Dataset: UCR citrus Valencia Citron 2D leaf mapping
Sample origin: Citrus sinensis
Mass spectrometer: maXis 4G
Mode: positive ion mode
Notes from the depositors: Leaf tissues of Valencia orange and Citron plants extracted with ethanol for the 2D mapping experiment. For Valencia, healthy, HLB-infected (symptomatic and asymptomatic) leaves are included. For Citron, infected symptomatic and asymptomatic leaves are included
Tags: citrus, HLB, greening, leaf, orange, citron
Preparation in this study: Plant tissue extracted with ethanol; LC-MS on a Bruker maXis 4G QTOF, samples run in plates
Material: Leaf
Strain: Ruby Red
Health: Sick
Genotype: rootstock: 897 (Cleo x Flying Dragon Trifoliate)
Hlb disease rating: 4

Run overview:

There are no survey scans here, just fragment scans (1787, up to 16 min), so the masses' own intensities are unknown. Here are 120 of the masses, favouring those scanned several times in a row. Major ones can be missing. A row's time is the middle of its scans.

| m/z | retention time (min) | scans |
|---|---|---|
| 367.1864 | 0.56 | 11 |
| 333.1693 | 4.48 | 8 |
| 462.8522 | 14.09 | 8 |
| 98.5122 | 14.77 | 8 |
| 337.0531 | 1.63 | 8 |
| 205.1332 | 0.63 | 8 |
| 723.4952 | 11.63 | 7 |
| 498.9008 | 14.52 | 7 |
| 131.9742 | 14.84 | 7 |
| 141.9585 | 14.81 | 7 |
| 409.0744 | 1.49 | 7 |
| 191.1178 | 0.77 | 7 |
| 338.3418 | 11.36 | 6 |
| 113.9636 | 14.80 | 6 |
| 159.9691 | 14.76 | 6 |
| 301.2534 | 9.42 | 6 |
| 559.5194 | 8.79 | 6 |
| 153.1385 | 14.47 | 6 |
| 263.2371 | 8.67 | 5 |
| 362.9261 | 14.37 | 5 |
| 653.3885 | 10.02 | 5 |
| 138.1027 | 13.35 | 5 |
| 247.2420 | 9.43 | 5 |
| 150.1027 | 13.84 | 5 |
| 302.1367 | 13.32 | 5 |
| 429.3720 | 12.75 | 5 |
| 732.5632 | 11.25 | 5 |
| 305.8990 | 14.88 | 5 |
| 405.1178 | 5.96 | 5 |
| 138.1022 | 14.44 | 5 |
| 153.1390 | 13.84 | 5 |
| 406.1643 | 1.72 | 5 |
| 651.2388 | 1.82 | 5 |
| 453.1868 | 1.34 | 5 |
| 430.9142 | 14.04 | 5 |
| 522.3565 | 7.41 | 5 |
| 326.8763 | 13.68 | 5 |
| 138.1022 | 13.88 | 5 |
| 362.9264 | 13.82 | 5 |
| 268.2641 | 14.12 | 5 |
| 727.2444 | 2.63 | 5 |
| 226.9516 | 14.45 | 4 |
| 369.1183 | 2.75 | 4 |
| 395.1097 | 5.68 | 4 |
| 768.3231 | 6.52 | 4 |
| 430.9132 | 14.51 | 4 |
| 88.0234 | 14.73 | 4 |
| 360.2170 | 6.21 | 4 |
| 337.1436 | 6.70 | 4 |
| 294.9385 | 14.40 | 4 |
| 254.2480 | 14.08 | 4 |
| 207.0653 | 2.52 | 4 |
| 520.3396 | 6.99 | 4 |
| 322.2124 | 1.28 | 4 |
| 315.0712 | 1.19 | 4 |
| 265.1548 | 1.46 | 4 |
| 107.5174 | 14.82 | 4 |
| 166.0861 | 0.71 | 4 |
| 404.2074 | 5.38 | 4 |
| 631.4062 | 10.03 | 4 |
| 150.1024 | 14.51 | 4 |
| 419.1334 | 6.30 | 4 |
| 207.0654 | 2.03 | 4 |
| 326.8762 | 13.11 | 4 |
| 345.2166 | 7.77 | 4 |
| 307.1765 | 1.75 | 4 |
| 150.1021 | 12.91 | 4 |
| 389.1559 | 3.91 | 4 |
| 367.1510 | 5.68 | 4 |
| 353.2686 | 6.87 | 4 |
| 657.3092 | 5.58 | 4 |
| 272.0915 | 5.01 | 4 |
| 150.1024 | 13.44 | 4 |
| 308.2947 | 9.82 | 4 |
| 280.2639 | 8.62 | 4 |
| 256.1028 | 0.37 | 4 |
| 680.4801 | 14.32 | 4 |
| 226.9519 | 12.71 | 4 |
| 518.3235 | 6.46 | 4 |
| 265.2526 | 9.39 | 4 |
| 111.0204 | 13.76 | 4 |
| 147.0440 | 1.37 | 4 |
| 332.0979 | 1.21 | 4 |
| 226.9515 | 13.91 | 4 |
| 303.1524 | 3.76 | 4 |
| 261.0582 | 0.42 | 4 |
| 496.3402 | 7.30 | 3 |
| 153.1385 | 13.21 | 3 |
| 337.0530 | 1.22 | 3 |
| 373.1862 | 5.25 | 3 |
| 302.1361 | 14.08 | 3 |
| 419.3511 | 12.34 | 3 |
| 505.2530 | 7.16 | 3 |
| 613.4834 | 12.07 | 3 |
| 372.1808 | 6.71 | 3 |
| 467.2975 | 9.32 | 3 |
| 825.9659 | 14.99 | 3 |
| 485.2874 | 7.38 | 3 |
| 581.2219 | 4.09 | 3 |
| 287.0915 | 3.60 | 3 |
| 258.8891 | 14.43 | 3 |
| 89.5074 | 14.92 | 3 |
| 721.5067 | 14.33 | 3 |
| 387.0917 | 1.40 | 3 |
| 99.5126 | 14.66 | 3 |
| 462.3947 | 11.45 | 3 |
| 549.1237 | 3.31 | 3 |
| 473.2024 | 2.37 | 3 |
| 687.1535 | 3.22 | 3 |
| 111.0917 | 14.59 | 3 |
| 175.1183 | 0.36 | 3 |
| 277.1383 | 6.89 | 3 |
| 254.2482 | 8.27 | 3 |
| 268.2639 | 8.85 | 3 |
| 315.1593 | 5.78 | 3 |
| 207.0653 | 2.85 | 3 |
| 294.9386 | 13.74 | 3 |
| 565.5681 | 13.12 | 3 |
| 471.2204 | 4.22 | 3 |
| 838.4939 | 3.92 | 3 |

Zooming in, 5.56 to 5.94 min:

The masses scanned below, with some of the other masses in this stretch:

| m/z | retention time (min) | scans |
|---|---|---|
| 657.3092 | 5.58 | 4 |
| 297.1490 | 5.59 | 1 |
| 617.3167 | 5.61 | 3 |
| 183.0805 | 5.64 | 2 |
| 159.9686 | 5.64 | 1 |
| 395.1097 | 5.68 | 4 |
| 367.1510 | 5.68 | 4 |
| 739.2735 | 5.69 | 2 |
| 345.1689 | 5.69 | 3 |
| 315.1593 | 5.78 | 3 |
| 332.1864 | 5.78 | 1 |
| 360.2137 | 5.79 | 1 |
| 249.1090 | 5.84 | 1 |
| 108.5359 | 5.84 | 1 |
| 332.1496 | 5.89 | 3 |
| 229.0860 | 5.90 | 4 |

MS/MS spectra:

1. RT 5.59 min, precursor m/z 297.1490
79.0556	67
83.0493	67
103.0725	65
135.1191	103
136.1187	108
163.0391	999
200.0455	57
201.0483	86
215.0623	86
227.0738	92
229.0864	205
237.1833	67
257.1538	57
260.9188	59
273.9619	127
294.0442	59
Composition C19H21O3+; not identified further.
Peaks:
- 83.0493 = C5H7O+
- 163.0391 = C9H7O3+
- 229.0864 = C14H13O3+ (loss of C5H8)

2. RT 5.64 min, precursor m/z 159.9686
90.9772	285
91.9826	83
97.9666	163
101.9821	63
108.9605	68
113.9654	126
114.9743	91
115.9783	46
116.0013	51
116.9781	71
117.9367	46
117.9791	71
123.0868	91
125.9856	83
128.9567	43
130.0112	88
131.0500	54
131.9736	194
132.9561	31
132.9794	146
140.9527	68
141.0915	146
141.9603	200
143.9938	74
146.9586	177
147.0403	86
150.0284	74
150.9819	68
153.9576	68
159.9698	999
Reads as inorganic or metal-containing ion.

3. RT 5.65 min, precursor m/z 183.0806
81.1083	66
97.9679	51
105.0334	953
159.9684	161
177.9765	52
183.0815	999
Best structure, with high confidence: Benzophenone, O=C(c1ccccc1)c1ccccc1 (C13H10O, [M+H]+). Class: Benzene and substituted derivatives.
Chance of each structure for C13H10O [M+H]+:
- Benzophenone, O=C(c1ccccc1)c1ccccc1 0.91
- none of these 0.09
Peaks:
- 105.0334 = C7H5O+ benzoyl
- 183.0815 = precursor

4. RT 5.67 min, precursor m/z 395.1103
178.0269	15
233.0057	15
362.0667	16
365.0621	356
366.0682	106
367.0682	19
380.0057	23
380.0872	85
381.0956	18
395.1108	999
Composition C20H20NaO7+; not identified further.

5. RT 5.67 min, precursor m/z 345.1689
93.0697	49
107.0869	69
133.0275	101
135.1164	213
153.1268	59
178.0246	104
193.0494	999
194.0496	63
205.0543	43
Composition C20H25O5+; not identified further. This scan alone may not settle the call.
Peaks:
- 93.0697 = C7H9+
- 135.1164 = C10H15+
- 153.1268 = C10H17O+
- 193.0494 = C10H9O4+

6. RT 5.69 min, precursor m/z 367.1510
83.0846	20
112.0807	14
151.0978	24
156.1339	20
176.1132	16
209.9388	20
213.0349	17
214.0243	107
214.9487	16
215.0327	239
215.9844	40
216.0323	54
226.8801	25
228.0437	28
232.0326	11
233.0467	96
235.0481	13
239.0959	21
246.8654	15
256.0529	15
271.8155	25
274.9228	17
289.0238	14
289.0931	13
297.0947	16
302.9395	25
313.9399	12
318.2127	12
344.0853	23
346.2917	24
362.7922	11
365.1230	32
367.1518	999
Composition C20H24NaO5+; not identified further. This scan alone may not settle the call.

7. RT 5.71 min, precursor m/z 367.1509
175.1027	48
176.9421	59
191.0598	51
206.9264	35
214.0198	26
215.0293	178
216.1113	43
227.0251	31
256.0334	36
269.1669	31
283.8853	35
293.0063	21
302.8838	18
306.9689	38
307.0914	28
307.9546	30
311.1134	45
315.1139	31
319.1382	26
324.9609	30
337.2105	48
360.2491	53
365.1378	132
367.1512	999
Composition C20H24NaO5+; not identified further. This scan alone may not settle the call.

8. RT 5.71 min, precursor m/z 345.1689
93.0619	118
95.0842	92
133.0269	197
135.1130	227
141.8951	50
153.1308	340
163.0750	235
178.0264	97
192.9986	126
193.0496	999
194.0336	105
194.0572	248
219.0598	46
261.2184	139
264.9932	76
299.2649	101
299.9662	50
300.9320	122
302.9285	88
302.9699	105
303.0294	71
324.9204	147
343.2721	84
Composition C20H25O5+; not identified further. This scan alone may not settle the call. Some main peaks are unassigned, so the spectrum may be mixed.

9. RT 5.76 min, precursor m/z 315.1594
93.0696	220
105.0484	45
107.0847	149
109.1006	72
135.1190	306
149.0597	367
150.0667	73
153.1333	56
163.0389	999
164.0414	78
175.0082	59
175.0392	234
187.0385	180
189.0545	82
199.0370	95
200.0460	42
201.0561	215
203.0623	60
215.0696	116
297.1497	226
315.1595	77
Likely formula C19H22O4 ([M+H]+, ion C19H23O4+).
Chance of each structure:
- CC(=CCOc1ccc2ccc(=O)oc2c1)CCC1OC1(C)C as [M+H]+ 0.12
- Marmin, CC(=CCOc1ccc2ccc(=O)oc2c1)CCC(O)C(C)(C)O as [M+H-H2O]+ 0.12
- C=C(C)C(O)CCC(C)=CCOc1ccc2ccc(=O)oc2c1 as [M+H]+ 0.06
- 7-(8-hydroxy-3,7-dimethylocta-2,6-dienoxy)chromen-2-one, CC(=CCCC(C)=CCOc1ccc2ccc(=O)oc2c1)CO as [M+H]+ 0.03
- none of these 0.67
Peaks:
- 93.0696 = C7H9+
- 107.0847 = C8H11+
- 109.1006 = C8H13+
- 149.0597 = C9H9O2+
- 163.0389 = C9H7O3+
- 175.0392 = C10H7O3+
- 187.0385 = C11H7O3+
- 189.0545 = C11H9O3+
- 215.0696 = C13H11O3+
- 297.1497 = C19H21O3+ (loss of H2O)
- 315.1595 = precursor

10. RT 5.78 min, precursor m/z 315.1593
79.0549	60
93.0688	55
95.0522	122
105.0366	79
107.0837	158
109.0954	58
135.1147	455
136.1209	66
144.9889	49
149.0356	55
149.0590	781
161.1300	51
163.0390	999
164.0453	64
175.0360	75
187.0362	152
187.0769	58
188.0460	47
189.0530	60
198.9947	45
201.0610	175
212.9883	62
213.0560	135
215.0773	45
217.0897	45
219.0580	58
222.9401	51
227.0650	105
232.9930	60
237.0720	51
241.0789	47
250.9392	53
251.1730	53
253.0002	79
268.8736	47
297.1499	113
Likely formula C19H22O4 ([M+H]+, ion C19H23O4+).
Peaks:
- 79.0549 = C6H7+
- 149.0590 = C9H9O2+
- 163.0390 = C9H7O3+

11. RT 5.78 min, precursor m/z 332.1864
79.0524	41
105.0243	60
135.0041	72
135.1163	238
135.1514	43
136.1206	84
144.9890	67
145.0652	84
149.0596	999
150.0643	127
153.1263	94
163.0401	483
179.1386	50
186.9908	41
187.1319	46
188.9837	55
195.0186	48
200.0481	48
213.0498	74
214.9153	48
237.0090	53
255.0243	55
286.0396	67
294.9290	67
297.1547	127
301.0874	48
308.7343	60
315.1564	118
Elutes with scan 9, and the two masses fit one molecule, C19H22O4, as [M+H]+ there and [M+NH4]+ here. That would make the ion C19H26NO4+.
Peaks:
- 135.1163 = C10H15+
- 145.0652 = C10H9O+
- 149.0596 = C9H9O2+
- 163.0401 = C9H7O3+

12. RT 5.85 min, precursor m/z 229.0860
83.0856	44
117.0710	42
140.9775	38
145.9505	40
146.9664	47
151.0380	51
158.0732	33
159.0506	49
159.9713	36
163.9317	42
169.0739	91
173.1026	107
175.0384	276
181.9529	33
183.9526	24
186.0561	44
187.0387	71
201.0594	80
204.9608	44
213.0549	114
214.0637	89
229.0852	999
Composition C14H13O3+; not identified further.

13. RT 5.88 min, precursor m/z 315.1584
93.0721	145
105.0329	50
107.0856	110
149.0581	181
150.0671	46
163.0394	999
Best ion formula, uncertain: C19H23O4+. This scan alone may not settle the call.
Chance of each structure:
- Marmin, CC(=CCOc1ccc2ccc(=O)oc2c1)CCC(O)C(C)(C)O as [M+H-H2O]+ 0.11
- C=C(C)C(O)CCC(C)=CCOc1ccc2ccc(=O)oc2c1 as [M+H]+ 0.04
- 7-(8-hydroxy-3,7-dimethylocta-2,6-dienoxy)chromen-2-one, CC(=CCCC(C)=CCOc1ccc2ccc(=O)oc2c1)CO as [M+H]+ 0.03
- CC(C)=CC=CC(C)(O)CCOc1ccc2ccc(=O)oc2c1 as [M+H]+ 0.03
- Anisocoumarin h, CC(C)=CC(O)CC(C)=CCOc1ccc2ccc(=O)oc2c1 as [M+H]+ 0.03
- none of these 0.76
Peaks:
- 105.0329 = C7H5O+
- 107.0856 = C8H11+
- 163.0394 = C9H7O3+

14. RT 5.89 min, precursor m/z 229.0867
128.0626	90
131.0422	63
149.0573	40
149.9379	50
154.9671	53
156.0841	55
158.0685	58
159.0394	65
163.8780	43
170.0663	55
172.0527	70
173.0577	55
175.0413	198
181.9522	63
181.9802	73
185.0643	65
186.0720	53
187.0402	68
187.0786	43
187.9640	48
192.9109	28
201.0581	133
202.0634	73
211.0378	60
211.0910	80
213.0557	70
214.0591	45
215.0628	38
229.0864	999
Composition C14H13O3+; not identified further. This scan alone may not settle the call.

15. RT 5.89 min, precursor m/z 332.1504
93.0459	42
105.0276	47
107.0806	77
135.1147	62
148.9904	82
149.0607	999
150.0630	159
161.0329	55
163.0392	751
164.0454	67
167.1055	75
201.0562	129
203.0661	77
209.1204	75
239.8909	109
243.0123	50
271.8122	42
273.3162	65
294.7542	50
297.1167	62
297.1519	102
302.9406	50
Best ion formula, uncertain: C18H22NO5+. This scan alone may not settle the call.
Peaks:
- 149.0607 = C9H9O2+
- 163.0392 = C9H7O3+

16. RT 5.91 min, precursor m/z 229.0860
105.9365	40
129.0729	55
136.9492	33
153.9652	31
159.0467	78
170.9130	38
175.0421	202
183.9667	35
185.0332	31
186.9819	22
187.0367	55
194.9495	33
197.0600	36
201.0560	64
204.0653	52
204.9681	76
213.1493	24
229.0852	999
Best ion formula, uncertain: C14H13O3+.

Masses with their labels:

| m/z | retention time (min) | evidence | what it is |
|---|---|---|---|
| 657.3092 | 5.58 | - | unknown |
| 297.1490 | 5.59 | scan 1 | C19H21O3+ |
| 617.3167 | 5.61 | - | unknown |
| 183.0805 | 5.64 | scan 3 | Benzophenone, C13H10O [M+H]+, usually a lab contaminant |
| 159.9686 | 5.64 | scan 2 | probably an inorganic or metal-containing ion |
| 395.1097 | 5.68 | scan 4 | probably C20H20NaO7+ |
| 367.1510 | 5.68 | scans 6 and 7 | probably C20H24NaO5+ |
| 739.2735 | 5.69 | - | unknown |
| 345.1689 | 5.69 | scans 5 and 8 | probably C20H25O5+ |
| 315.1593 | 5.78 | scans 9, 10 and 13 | probably C19H22O4 [M+H]+ |
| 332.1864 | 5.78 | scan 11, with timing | probably [M+NH4]+ of the molecule that gives 315.1593 (C19H22O4) |
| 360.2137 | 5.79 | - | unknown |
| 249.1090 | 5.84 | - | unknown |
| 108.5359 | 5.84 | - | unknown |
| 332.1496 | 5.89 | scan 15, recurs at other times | tentatively C18H22NO5+ (perhaps background, or a peak's tail) |
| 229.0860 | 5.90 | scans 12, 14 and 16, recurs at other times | probably C14H13O3+ (perhaps background, or a peak's tail) |

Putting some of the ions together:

- At 5.78 min, 2 masses probably come from one molecule, C19H22O4: 315.1593 [M+H]+ and 332.1864 [M+NH4]+.